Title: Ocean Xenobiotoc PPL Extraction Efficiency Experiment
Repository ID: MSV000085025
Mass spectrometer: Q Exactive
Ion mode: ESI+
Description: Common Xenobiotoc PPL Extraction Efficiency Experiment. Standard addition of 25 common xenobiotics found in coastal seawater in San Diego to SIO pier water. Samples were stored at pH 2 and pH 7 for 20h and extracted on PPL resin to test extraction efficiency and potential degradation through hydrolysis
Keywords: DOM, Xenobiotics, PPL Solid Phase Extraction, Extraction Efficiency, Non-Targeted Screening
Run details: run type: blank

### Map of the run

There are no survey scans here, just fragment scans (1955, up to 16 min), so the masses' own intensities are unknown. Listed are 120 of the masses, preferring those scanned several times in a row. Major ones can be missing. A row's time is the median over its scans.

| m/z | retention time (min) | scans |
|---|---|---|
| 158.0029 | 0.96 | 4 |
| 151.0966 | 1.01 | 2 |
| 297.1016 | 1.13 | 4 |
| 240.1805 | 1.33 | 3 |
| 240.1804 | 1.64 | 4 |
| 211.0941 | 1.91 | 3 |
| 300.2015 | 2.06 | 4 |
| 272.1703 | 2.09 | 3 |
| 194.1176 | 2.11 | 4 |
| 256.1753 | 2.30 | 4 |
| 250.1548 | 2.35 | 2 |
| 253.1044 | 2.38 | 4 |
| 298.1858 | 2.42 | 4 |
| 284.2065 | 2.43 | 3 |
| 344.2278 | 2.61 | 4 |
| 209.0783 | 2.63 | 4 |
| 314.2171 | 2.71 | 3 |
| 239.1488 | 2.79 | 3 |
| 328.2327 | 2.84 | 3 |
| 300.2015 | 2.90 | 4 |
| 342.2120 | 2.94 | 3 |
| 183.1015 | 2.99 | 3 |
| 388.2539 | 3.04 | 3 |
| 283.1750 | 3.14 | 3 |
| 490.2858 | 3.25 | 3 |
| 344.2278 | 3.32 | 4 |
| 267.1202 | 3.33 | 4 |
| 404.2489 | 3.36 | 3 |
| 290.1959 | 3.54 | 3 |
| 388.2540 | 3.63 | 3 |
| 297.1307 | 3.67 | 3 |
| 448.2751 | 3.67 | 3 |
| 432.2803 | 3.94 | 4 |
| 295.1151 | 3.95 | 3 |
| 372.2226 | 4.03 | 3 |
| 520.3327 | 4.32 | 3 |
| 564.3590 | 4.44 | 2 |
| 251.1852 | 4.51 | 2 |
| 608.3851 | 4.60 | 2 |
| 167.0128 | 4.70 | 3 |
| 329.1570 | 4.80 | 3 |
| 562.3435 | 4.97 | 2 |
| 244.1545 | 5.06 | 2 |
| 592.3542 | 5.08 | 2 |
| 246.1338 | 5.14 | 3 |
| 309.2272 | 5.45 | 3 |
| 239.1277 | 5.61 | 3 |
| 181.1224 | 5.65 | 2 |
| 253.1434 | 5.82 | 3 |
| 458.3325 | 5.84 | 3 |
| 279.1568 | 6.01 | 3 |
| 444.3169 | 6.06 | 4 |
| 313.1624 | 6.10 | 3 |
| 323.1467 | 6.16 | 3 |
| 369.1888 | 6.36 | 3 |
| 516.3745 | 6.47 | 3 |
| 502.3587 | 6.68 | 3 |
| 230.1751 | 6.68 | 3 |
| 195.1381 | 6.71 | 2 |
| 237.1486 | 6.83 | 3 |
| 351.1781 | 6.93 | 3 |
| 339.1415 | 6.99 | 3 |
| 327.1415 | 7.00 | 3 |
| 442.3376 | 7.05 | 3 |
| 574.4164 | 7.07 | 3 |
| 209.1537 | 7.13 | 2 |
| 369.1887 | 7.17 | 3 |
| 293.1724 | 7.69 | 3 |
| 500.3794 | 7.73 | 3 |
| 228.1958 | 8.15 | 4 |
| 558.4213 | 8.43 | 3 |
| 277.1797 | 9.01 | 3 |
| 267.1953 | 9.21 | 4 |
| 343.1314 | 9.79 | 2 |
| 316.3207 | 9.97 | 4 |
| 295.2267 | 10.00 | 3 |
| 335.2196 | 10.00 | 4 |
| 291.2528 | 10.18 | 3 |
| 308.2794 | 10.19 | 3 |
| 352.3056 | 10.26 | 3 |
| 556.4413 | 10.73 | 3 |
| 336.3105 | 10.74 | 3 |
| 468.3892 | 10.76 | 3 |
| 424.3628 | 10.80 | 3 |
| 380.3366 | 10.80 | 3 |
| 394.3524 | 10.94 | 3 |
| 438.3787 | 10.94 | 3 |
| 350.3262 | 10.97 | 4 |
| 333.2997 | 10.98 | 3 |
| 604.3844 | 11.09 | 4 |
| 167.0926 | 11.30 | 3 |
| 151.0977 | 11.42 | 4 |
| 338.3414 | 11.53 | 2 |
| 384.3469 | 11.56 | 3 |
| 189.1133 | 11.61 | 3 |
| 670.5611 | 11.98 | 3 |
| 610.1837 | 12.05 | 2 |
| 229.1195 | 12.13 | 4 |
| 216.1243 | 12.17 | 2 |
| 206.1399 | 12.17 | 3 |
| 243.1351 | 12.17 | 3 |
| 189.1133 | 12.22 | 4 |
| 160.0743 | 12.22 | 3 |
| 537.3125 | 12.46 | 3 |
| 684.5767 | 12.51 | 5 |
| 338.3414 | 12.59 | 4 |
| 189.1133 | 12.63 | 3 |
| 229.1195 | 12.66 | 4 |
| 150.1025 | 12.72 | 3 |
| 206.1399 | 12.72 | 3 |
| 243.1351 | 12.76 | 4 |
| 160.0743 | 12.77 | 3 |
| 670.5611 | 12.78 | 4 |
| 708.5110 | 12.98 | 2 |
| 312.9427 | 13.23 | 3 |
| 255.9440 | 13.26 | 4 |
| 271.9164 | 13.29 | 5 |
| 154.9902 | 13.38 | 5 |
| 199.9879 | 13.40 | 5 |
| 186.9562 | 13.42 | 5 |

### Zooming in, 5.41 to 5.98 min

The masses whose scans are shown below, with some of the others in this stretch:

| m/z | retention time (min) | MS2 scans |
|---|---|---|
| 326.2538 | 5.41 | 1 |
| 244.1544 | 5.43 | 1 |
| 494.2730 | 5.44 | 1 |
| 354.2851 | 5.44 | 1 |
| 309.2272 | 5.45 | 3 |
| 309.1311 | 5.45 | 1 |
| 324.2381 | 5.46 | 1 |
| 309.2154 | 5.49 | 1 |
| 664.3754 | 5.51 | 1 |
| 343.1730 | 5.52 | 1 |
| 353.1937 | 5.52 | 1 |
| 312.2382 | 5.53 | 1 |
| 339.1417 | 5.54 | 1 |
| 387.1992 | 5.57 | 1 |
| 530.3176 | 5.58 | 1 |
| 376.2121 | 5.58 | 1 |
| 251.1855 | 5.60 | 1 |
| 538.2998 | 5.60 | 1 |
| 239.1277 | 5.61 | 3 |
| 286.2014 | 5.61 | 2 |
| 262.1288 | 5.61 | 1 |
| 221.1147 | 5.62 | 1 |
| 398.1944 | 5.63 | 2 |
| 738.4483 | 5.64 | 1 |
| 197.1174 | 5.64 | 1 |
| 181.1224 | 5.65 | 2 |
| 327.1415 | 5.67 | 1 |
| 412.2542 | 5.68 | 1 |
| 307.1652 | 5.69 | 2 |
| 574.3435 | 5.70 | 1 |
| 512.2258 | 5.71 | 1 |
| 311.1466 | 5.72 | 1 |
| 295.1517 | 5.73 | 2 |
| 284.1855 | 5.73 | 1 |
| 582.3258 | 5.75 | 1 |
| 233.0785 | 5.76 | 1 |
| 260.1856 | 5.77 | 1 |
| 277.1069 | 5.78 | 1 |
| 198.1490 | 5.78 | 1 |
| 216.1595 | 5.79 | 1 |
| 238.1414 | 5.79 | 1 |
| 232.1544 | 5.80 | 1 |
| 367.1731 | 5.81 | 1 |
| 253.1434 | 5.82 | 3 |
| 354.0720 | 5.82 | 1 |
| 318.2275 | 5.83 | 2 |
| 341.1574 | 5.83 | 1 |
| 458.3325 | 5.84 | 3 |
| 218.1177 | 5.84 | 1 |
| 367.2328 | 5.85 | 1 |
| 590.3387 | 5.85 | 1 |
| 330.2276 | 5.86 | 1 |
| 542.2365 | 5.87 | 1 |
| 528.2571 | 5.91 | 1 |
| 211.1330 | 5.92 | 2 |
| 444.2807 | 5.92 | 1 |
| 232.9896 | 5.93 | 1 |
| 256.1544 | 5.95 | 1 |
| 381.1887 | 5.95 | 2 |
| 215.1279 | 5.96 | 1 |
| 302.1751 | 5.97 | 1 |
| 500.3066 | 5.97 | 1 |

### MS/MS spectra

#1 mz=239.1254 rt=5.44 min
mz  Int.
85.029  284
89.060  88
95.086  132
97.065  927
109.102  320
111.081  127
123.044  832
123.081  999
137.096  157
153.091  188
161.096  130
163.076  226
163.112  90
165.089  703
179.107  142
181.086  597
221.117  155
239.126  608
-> Ion formula probably C11H20NaO4+. The call may need more than this one scan.
Peak assignments:
  239.126: C11H20NaO4+ precursor
  179.107: C11H15O2+
  165.089: C8H14NaO2+ (loss of C3H6O2)
  163.112: C11H15O+
  161.096: C11H13O+
  153.091: C9H13O2+
  137.096: C9H13O+
  123.044: C7H7O2+
  111.081: C7H11O+ (loss of C4H9NaO3)
  109.102: C8H13+ (loss of C3H7NaO4)
  97.065: C6H9O+ (loss of C5H11NaO3)
  95.086: C7H11+ (loss of C4H9NaO4)
  89.060: C4H9O2+ (loss of C7H11NaO2)
  85.029: C4H5O2+ (loss of C7H15NaO2)

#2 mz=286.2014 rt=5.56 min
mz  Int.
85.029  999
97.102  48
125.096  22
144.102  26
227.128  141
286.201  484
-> The ion is C15H28NO4+.
Peak assignments:
  286.201: C15H28NO4+ precursor
  227.128: C12H19O4+ (loss of C3H9N)
  97.102: C7H13+ (loss of C8H15NO4)
  85.029: C4H5O2+

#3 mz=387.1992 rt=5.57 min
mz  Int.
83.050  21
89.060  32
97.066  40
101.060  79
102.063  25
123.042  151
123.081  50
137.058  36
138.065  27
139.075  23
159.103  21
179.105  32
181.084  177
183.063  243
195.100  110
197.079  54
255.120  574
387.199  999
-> Likely formula C17H32O8 ([M+Na]+, ion C17H32NaO8+).
Peak assignments:
  387.199: C17H32NaO8+ precursor
  255.120: C11H20NaO5+ (loss of C6H12O3)
  197.079: C8H14NaO4+ (loss of C9H18O4)
  195.100: C9H16NaO3+ (loss of C8H16O5)
  183.063: C7H12NaO4+
  181.084: C8H14NaO3+
  179.105: C9H16NaO2+
  137.058: C6H10NaO2+
  123.042: C5H8NaO2+
  101.060: C5H9O2+
  97.066: C6H9O+
  89.060: C4H9O2+

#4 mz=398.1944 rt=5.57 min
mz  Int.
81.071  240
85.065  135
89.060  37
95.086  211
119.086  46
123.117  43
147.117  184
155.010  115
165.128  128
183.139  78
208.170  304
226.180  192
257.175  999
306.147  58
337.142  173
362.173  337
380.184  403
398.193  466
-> [M+Na]+ of C21H29NO5, probably CC(C)(c1ccc(OCC(O)CN)cc1)c1ccc(OCC(O)CO)cc1. Another ion of the same compound would help confirm this.
Peak assignments:
  398.193: C21H29NNaO5+ precursor
  380.184: C21H27NNaO4+ (loss of H2O)
  337.142: C19H22NaO4+ (loss of C2H7NO)
  306.147: C18H21NNaO2+ (loss of C3H8O3)
  257.175: C14H25O4+ (loss of C7H4NNaO)
  226.180: C13H24NO2+ (loss of C8H5NaO3)
  208.170: C13H22NO+ (loss of C8H7NaO4)
  183.139: C11H19O2+
  165.128: C11H17O+
  147.117: C11H15+
  123.117: C9H15+
  119.086: C9H11+
  95.086: C7H11+
  85.065: C5H9O+
  81.071: C6H9+

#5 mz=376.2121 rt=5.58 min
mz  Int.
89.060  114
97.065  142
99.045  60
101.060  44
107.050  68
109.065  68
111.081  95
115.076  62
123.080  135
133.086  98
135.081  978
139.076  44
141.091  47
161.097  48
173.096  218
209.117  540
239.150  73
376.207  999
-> Comes out with scan 4, and together they fit one molecule, C21H29NO5, as [M+Na]+ there and [M+H]+ here. Going by this scan only: Formula candidates: C21H30NO5+, score 0.90. If C21H30NO5+: assigned ions: 209.117 C12H17O3+, 173.096 C12H13O+, 161.097 C11H13O+, 141.091 C8H13O2+, 139.076 C8H11O2+, 135.081 C9H11O+, 115.076 C6H11O2+, 111.081 C7H11O+, 109.065 C7H9O+, 107.050 C7H7O+, 101.060 C5H9O2+, 99.045 C5H7O2+, 97.065 C6H9O+. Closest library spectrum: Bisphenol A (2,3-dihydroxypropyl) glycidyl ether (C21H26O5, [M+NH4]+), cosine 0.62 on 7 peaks; too weak to name it. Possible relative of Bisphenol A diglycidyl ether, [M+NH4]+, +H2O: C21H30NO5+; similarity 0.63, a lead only.

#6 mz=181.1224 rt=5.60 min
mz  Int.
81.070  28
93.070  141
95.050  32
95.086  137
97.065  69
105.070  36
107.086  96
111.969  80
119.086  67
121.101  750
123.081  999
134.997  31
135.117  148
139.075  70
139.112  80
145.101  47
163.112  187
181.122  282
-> The ion is C11H17O2+.
Peak assignments:
  181.122: C11H17O2+ precursor
  163.112: C11H15O+ (loss of H2O)
  145.101: C11H13+ (loss of 2 H2O)
  139.112: C9H15O+ (loss of C2H2O)
  139.075: C8H11O2+ (loss of C3H6)
  135.117: C10H15+ (loss of CH2O2)
  121.101: C9H13+ (loss of C2H4O2)
  119.086: C9H11+ (loss of C2H6O2)
  107.086: C8H11+ (loss of C3H6O2)
  97.065: C6H9O+ (loss of C5H8O)
  95.086: C7H11+ (loss of C4H6O2)
  93.070: C7H9+ (loss of C4H8O2)

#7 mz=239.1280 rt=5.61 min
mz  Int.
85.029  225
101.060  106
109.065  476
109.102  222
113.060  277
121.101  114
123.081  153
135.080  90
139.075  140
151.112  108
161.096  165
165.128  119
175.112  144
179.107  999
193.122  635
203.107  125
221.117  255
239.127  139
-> Likely formula C13H18O4 ([M+H]+, ion C13H19O4+).
Peak assignments:
  239.127: C13H19O4+ precursor
  221.117: C13H17O3+ (loss of H2O)
  203.107: C13H15O2+ (loss of 2 H2O)
  193.122: C12H17O2+ (loss of CH2O2)
  179.107: C11H15O2+ (loss of C2H4O2)
  175.112: C12H15O+ (loss of CH2O2 + H2O)
  165.128: C11H17O+ (loss of C2H2O3)
  161.096: C11H13O+ (loss of C2H6O3)
  151.112: C10H15O+ (loss of C3H4O3)
  139.075: C8H11O2+ (loss of C5H8O2)
  135.080: C9H11O+ (loss of C4H8O3)
  121.101: C9H13+ (loss of C4H6O4)
  113.060: C6H9O2+ (loss of C7H10O2)
  109.102: C8H13+ (loss of C5H6O4)
  109.065: C7H9O+ (loss of C6H10O3)
  101.060: C5H9O2+ (loss of C8H10O2)
  85.029: C4H5O2+ (loss of C9H14O2)

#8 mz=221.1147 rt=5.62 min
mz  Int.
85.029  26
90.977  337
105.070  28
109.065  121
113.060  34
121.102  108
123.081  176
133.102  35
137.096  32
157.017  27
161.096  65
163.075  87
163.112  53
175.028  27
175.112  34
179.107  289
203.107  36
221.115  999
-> Likely formula C11H18O3 ([M+Na]+, ion C11H18NaO3+).
Peak assignments:
  221.115: C11H18NaO3+ precursor
  179.107: C11H15O2+
  163.112: C11H15O+
  161.096: C11H13O+
  137.096: C9H13O+ (loss of C2H5NaO2)
  133.102: C10H13+
  121.102: C9H13+ (loss of C2H5NaO3)
  113.060: C6H9O2+ (loss of C5H9NaO)
  109.065: C7H9O+ (loss of C4H9NaO2)
  105.070: C8H9+
  85.029: C4H5O2+ (loss of C7H13NaO)

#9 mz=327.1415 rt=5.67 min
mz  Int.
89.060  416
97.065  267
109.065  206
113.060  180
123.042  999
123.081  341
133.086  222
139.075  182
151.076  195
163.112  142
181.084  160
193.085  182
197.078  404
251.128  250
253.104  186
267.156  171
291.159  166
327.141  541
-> Ion formula probably C14H24NaO7+. The call may need more than this one scan.
Peak assignments:
  327.141: C14H24NaO7+ precursor
  253.104: C11H18NaO5+ (loss of C3H6O2)
  251.128: C14H19O4+
  197.078: C8H14NaO4+ (loss of C6H10O3)
  193.085: C9H14NaO3+ (loss of C5H10O4)
  181.084: C8H14NaO3+ (loss of C6H10O4)
  163.112: C11H15O+
  151.076: C9H11O2+
  139.075: C8H11O2+ (loss of C6H13NaO5)
  133.086: C6H13O3+ (loss of C8H11NaO4)
  123.042: C5H8NaO2+
  113.060: C6H9O2+
  109.065: C7H9O+
  97.065: C6H9O+
  89.060: C4H9O2+

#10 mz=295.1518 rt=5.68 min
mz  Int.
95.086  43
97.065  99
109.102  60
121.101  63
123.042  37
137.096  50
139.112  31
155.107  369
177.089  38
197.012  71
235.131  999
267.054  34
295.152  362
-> Ion formula probably C14H24NaO5+.
Peak assignments:
  295.152: C14H24NaO5+ precursor
  235.131: C12H20NaO3+ (loss of C2H4O2)
  155.107: C9H15O2+ (loss of C5H9NaO3)
  137.096: C9H13O+ (loss of C5H11NaO4)
  121.101: C9H13+ (loss of C5H11NaO5)
  109.102: C8H13+ (loss of C6H11NaO5)
  97.065: C6H9O+ (loss of C8H15NaO4)
  95.086: C7H11+

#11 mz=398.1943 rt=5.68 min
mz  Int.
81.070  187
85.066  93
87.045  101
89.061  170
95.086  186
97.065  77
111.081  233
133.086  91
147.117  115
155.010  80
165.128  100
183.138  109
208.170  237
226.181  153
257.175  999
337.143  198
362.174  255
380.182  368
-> Losses from the precursor: 2 H2O to 362.174, C2H8NO4P to 257.175. Fragments with one fitting formula: 165.128 C11H17O+, 147.117 C11H15+, 133.086 C6H13O3+, 111.081 C7H11O+, 97.065 C6H9O+, 95.086 C7H11+, 89.061 C4H9O2+, 87.045 C4H7O2+, 85.066 C5H9O+, 81.070 C6H9+. Possible markers: 89.061 (polyethylene glycol unit).

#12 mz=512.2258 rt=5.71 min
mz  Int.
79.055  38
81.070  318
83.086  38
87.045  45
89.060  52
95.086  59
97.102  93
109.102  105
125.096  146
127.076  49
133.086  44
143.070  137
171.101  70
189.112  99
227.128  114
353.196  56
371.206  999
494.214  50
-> Fragments with one fitting formula: 125.096 C8H13O+, 109.102 C8H13+, 97.102 C7H13+, 95.086 C7H11+, 89.060 C4H9O2+, 81.070 C6H9+. Formula candidates: C28H34NO8+, score 0.48; C26H35NNaO8+, score 0.20.

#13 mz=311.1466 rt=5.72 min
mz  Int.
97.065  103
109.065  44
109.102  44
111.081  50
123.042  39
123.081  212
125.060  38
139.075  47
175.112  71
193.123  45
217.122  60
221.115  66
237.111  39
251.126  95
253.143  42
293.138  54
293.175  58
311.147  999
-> Ion formula probably C14H24NaO6+. A better scan would help confirm this.
Peak assignments:
  311.147: C14H24NaO6+ precursor
  293.138: C14H22NaO5+ (loss of H2O)
  251.126: C12H20NaO4+ (loss of C2H4O2)
  237.111: C11H18NaO4+ (loss of C3H6O2)
  221.115: C11H18NaO3+ (loss of C3H6O3)
  217.122: C14H17O2+
  193.123: C12H17O2+
  175.112: C12H15O+
  139.075: C8H11O2+ (loss of C6H13NaO4)
  125.060: C7H9O2+ (loss of C7H15NaO4)
  123.042: C5H8NaO2+ (loss of C9H16O4)
  111.081: C7H11O+
  109.102: C8H13+
  109.065: C7H9O+
  97.065: C6H9O+

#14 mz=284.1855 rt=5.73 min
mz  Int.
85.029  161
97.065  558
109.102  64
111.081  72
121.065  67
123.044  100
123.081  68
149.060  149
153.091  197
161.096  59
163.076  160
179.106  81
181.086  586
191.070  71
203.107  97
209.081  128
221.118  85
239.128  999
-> Likely formula C15H22O4 ([M+NH4]+, ion C15H26NO4+).
Peak assignments:
  239.128: C13H19O4+ (loss of C2H7N)
  221.118: C13H17O3+
  203.107: C13H15O2+
  181.086: C10H13O3+ (loss of C5H13NO)
  179.106: C11H15O2+ (loss of C4H11NO2)
  153.091: C9H13O2+ (loss of C6H13NO2)
  149.060: C9H9O2+
  123.044: C7H7O2+ (loss of C8H19NO2)
  121.065: C8H9O+ (loss of C7H17NO3)
  111.081: C7H11O+ (loss of C8H15NO3)
  109.102: C8H13+ (loss of C7H13NO4)
  97.065: C6H9O+ (loss of C9H17NO3)
  85.029: C4H5O2+ (loss of C11H21NO2)

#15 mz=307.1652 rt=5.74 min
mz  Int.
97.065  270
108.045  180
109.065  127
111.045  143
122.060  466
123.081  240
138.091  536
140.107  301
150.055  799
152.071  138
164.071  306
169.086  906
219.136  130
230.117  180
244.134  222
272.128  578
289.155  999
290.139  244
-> The ion is C16H23N2O4+.
Peak assignments:
  290.139: C16H20NO4+ (loss of NH3)
  289.155: C16H21N2O3+ (loss of H2O)
  244.134: C15H18NO2+ (loss of CH5NO2)
  230.117: C14H16NO2+ (loss of C2H7NO2)
  169.086: C9H13O3+ (loss of C7H10N2O)
  164.071: C9H10NO2+ (loss of C7H13NO2)
  152.071: C8H10NO2+ (loss of C8H13NO2)
  150.055: C8H8NO2+ (loss of C8H15NO2)
  140.107: C8H14NO+ (loss of C8H9NO3)
  138.091: C8H12NO+ (loss of C8H11NO3)
  122.060: C7H8NO+ (loss of C9H15NO3)
  111.045: C6H7O2+ (loss of C10H16N2O2)
  109.065: C7H9O+ (loss of C9H14N2O3)
  108.045: C6H6NO+ (loss of C10H17NO3)
  97.065: C6H9O+

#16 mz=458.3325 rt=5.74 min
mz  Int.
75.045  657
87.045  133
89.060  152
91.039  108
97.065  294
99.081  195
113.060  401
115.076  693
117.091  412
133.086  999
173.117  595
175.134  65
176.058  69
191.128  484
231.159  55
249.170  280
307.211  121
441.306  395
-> Likely formula C21H44O9 ([M+NH4]+, ion C21H48NO9+). Likely class: Organooxygen compounds.
Peak assignments:
  441.306: C21H45O9+ (loss of NH3)
  249.170: C12H25O5+
  231.159: C12H23O4+
  191.128: C9H19O4+
  175.134: C9H19O3+
  173.117: C9H17O3+
  133.086: C6H13O3+
  117.091: C6H13O2+
  115.076: C6H11O2+
  113.060: C6H9O2+
  99.081: C6H11O+
  97.065: C6H9O+
  91.039: C3H7O3+
  89.060: C4H9O2+
  87.045: C4H7O2+
  75.045: C3H7O2+

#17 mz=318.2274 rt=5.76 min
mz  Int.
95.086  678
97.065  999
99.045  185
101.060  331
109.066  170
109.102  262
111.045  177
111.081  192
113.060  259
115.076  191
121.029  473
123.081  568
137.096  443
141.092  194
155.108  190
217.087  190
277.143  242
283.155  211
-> Ion formula probably C16H32NO5+.
Peak assignments:
  155.108: C9H15O2+ (loss of C7H17NO3)
  141.092: C8H13O2+ (loss of C8H19NO3)
  137.096: C9H13O+
  121.029: C7H5O2+
  115.076: C6H11O2+
  113.060: C6H9O2+
  111.081: C7H11O+
  111.045: C6H7O2+
  109.102: C8H13+
  109.066: C7H9O+
  101.060: C5H9O2+
  99.045: C5H7O2+
  97.065: C6H9O+
  95.086: C7H11+

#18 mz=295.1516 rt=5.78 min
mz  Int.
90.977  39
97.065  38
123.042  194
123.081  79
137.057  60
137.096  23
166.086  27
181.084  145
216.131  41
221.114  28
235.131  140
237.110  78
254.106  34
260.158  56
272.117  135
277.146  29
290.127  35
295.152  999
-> Ion formula probably C14H24NaO5+.
Peak assignments:
  295.152: C14H24NaO5+ precursor
  237.110: C11H18NaO4+ (loss of C3H6O)
  235.131: C12H20NaO3+ (loss of C2H4O2)
  181.084: C8H14NaO3+ (loss of C6H10O2)
  137.096: C9H13O+ (loss of C5H11NaO4)
  137.057: C6H10NaO2+ (loss of C8H14O3)
  123.042: C5H8NaO2+ (loss of C9H16O3)
  97.065: C6H9O+ (loss of C8H15NaO4)

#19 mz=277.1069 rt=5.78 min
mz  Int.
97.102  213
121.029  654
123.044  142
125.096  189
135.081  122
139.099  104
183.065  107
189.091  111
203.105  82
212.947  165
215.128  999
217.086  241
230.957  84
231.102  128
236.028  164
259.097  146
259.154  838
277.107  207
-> Likely formula C15H16O5 ([M+H]+, ion C15H17O5+).

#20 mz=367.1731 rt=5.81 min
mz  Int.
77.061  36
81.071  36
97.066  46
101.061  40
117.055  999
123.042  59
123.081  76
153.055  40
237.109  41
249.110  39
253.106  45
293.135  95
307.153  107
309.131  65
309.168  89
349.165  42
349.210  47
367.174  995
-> Losses from the precursor: C2H4O2 to 307.153. Fragments with one fitting formula: 117.055 C5H9O3+. Formula candidates: C17H28NaO7+, score 0.31.

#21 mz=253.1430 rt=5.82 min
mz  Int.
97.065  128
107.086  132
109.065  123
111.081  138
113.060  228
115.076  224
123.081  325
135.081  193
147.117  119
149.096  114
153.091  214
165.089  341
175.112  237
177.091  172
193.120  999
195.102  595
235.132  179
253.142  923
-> Losses from the precursor: H2O to 235.132, C6H10O4 to 107.086. Fragments with one fitting formula: 149.096 C10H13O+, 147.117 C11H15+, 135.081 C9H11O+, 115.076 C6H11O2+, 113.060 C6H9O2+, 111.081 C7H11O+, 109.065 C7H9O+, 107.086 C8H11+, 97.065 C6H9O+.

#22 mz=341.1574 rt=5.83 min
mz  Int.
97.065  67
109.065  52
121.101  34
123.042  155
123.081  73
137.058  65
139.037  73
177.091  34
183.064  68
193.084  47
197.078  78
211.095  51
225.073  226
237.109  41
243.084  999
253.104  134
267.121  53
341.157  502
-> Ion formula probably C15H26NaO7+. The call may need more than this one scan.
Peak assignments:
  341.157: C15H26NaO7+ precursor
  267.121: C12H20NaO5+ (loss of C3H6O2)
  243.084: C9H16NaO6+ (loss of C6H10O)
  225.073: C9H14NaO5+ (loss of C6H12O2)
  211.095: C9H16NaO4+ (loss of C6H10O3)
  197.078: C8H14NaO4+ (loss of C7H12O3)
  193.084: C9H14NaO3+ (loss of C6H12O4)
  183.064: C7H12NaO4+ (loss of C8H14O3)
  139.037: C5H8NaO3+
  137.058: C6H10NaO2+
  123.042: C5H8NaO2+
  109.065: C7H9O+
  97.065: C6H9O+

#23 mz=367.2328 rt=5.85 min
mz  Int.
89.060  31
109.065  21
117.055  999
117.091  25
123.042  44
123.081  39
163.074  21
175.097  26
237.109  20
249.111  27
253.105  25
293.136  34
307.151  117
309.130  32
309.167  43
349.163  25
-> Ion formula probably C17H35O8+.
Peak assignments:
  117.055: C5H9O3+

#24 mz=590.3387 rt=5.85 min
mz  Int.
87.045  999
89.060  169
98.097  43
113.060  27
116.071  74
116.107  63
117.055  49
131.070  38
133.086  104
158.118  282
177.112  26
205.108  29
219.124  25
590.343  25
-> Ion formula probably C25H52NO14+.
Peak assignments:
  590.343: C25H52NO14+ precursor
  158.118: C8H16NO2+
  133.086: C6H13O3+
  117.055: C5H9O3+
  89.060: C4H9O2+
  87.045: C4H7O2+

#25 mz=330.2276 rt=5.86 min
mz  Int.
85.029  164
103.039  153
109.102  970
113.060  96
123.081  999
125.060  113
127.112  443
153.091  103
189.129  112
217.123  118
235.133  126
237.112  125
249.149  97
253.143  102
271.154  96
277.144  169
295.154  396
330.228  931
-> Ion formula probably C17H32NO5+.
Peak assignments:
  330.228: C17H32NO5+ precursor
  271.154: C14H23O5+ (loss of C3H9N)
  253.143: C14H21O4+
  249.149: C15H21O3+
  235.133: C14H19O3+
  217.123: C14H17O2+
  153.091: C9H13O2+ (loss of C8H19NO3)
  127.112: C8H15O+
  125.060: C7H9O2+
  113.060: C6H9O2+
  109.102: C8H13+
  103.039: C4H7O3+
  85.029: C4H5O2+

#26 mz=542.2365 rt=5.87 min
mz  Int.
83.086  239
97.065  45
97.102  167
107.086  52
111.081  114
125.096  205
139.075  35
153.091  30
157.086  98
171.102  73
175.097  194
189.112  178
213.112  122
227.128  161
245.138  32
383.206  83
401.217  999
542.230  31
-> Fragments with one fitting formula: 125.096 C8H13O+, 111.081 C7H11O+, 107.086 C8H11+, 97.102 C7H13+, 83.086 C6H11+. Formula candidates: C22H41NO12P+, score 0.35.

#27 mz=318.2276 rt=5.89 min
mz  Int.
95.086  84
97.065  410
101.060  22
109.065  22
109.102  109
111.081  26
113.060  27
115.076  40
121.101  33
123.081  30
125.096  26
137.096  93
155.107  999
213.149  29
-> Likely formula C16H28O5 ([M+NH4]+, ion C16H32NO5+).
Peak assignments:
  155.107: C9H15O2+ (loss of C7H17NO3)
  137.096: C9H13O+
  115.076: C6H11O2+
  109.102: C8H13+
  97.065: C6H9O+
  95.086: C7H11+

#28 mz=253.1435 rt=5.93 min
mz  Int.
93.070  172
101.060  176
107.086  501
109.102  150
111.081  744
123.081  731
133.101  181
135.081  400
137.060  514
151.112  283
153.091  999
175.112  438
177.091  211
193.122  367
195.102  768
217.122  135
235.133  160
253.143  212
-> The ion is C14H21O4+.
Peak assignments:
  253.143: C14H21O4+ precursor
  235.133: C14H19O3+ (loss of H2O)
  217.122: C14H17O2+ (loss of 2 H2O)
  195.102: C11H15O3+ (loss of C3H6O)
  193.122: C12H17O2+ (loss of C2H4O2)
  177.091: C11H13O2+ (loss of C3H8O2)
  175.112: C12H15O+ (loss of C2H6O3)
  153.091: C9H13O2+ (loss of C5H8O2)
  151.112: C10H15O+ (loss of C4H6O3)
  137.060: C8H9O2+ (loss of C6H12O2)
  135.081: C9H11O+ (loss of C5H10O3)
  133.101: C10H13+ (loss of C4H8O4)
  111.081: C7H11O+ (loss of C7H10O3)
  109.102: C8H13+ (loss of C6H8O4)
  107.086: C8H11+ (loss of C6H10O4)
  101.060: C5H9O2+ (loss of C9H12O2)
  93.070: C7H9+ (loss of C7H12O4)

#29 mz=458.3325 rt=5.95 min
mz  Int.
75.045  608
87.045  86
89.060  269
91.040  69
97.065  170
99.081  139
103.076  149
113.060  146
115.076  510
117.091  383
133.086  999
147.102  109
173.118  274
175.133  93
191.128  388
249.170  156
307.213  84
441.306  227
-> Likely formula C21H44O9 ([M+NH4]+, ion C21H48NO9+). Likely class: Organooxygen compounds.
Peak assignments:
  441.306: C21H45O9+ (loss of NH3)
  249.170: C12H25O5+
  191.128: C9H19O4+
  175.133: C9H19O3+
  173.118: C9H17O3+
  147.102: C7H15O3+
  133.086: C6H13O3+
  117.091: C6H13O2+
  115.076: C6H11O2+
  113.060: C6H9O2+
  103.076: C5H11O2+
  99.081: C6H11O+
  97.065: C6H9O+
  91.040: C3H7O3+
  89.060: C4H9O2+
  87.045: C4H7O2+
  75.045: C3H7O2+

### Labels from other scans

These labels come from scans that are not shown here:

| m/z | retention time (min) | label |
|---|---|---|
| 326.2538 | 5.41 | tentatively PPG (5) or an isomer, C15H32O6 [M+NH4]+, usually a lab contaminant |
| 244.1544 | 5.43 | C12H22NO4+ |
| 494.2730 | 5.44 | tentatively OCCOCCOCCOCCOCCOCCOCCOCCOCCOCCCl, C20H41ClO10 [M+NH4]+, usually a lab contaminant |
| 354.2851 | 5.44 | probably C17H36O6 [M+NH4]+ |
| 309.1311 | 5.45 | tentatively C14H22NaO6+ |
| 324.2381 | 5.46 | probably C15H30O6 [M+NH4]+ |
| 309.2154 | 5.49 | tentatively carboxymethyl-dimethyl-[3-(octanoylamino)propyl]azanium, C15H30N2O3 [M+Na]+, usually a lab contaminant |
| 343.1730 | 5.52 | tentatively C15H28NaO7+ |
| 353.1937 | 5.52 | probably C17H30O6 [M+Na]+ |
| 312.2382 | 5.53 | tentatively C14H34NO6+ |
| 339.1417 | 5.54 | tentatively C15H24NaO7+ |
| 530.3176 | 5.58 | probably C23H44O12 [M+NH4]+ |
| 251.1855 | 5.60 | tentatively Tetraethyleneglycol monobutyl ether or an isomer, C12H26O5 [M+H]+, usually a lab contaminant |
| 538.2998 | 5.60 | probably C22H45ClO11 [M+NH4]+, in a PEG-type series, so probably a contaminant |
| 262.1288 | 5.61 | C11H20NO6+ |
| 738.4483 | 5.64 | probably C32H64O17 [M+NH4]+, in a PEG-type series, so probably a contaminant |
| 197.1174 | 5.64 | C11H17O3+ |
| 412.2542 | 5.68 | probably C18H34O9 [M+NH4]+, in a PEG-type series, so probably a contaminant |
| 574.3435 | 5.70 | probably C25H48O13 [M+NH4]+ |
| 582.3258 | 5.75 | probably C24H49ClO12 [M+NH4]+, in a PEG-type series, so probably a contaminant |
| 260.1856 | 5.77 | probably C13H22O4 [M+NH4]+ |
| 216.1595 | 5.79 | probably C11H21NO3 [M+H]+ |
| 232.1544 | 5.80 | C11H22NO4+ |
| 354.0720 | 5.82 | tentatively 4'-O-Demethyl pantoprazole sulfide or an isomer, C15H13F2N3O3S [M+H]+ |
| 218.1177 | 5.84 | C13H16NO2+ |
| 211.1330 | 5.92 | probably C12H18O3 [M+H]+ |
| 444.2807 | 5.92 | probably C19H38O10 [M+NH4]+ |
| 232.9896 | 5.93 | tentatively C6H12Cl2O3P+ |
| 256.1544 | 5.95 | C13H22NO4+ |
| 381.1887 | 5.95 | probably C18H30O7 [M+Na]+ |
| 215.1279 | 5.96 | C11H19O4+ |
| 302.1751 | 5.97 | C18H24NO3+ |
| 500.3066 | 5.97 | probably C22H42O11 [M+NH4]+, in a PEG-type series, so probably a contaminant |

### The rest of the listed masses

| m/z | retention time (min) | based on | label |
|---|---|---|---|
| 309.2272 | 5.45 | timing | probably [M+H]+ of the molecule that gives 326.2538 (tentatively PPG (5) or an isomer), usually a lab contaminant |
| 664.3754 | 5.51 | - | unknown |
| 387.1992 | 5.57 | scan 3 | probably C17H32O8 [M+Na]+ |
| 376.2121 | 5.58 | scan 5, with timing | probably [M+H]+ of the molecule that gives 398.1944 (likely CC(C)(c1ccc(OCC(O)CN)cc1)c1ccc(OCC(O)CO)cc1), usually a lab contaminant |
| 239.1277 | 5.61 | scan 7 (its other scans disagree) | probably C13H18O4 [M+H]+ |
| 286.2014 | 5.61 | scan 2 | C15H28NO4+ |
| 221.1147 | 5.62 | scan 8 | probably C11H18O3 [M+Na]+ |
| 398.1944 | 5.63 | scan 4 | likely CC(C)(c1ccc(OCC(O)CN)cc1)c1ccc(OCC(O)CO)cc1, C21H29NO5 [M+Na]+, usually a lab contaminant |
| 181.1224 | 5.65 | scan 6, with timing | probably [M+H-H2O]+ of the molecule that gives 221.1147 (C11H18O3) |
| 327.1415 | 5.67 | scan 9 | tentatively C14H24NaO7+ |
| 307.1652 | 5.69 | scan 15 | C16H23N2O4+ |
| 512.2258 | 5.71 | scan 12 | unknown |
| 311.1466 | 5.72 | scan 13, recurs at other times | tentatively C14H24NaO6+ (perhaps background, or a peak's tail) |
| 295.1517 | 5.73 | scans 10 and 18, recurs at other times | tentatively C14H24NaO5+ (perhaps background, or a peak's tail) |
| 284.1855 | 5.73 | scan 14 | probably C15H22O4 [M+NH4]+ |
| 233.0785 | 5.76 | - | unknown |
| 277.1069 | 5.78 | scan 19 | probably C15H16O5 [M+H]+ |
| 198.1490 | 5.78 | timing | probably [M+H-H2O]+ of the molecule that gives 216.1595 (C11H21NO3) |
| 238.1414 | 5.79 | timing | probably [M+Na]+ of the molecule that gives 216.1595 (C11H21NO3) |
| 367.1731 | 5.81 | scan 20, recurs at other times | unknown (perhaps background, or a peak's tail) |
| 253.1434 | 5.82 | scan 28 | C14H21O4+ |
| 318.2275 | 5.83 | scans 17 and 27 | probably C16H28O5 [M+NH4]+ |
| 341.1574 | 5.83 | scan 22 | tentatively C15H26NaO7+ |
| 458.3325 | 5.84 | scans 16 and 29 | probably C21H44O9 [M+NH4]+ |
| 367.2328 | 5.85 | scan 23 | tentatively C17H35O8+ |
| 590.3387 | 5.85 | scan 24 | tentatively C25H52NO14+ |
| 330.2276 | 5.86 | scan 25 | tentatively C17H32NO5+ |
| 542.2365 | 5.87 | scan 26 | unknown |
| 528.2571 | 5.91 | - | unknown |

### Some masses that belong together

- At 5.41 min, 2 masses probably come from one molecule, tentatively PPG (5) or an isomer (C15H32O6), usually a lab contaminant: 326.2538 [M+NH4]+ and 309.2272 [M+H]+.
- At 5.62 min, 2 masses probably come from one molecule, C11H18O3: 221.1147 [M+Na]+ and 181.1224 [M+H-H2O]+.
- At 5.63 min, 2 masses probably come from one molecule, likely CC(C)(c1ccc(OCC(O)CN)cc1)c1ccc(OCC(O)CO)cc1 (C21H29NO5), usually a lab contaminant: 398.1944 [M+Na]+ and 376.2121 [M+H]+.
- At 5.79 min, 3 masses probably come from one molecule, C11H21NO3: 216.1595 [M+H]+, 238.1414 [M+Na]+ and 198.1490 [M+H-H2O]+.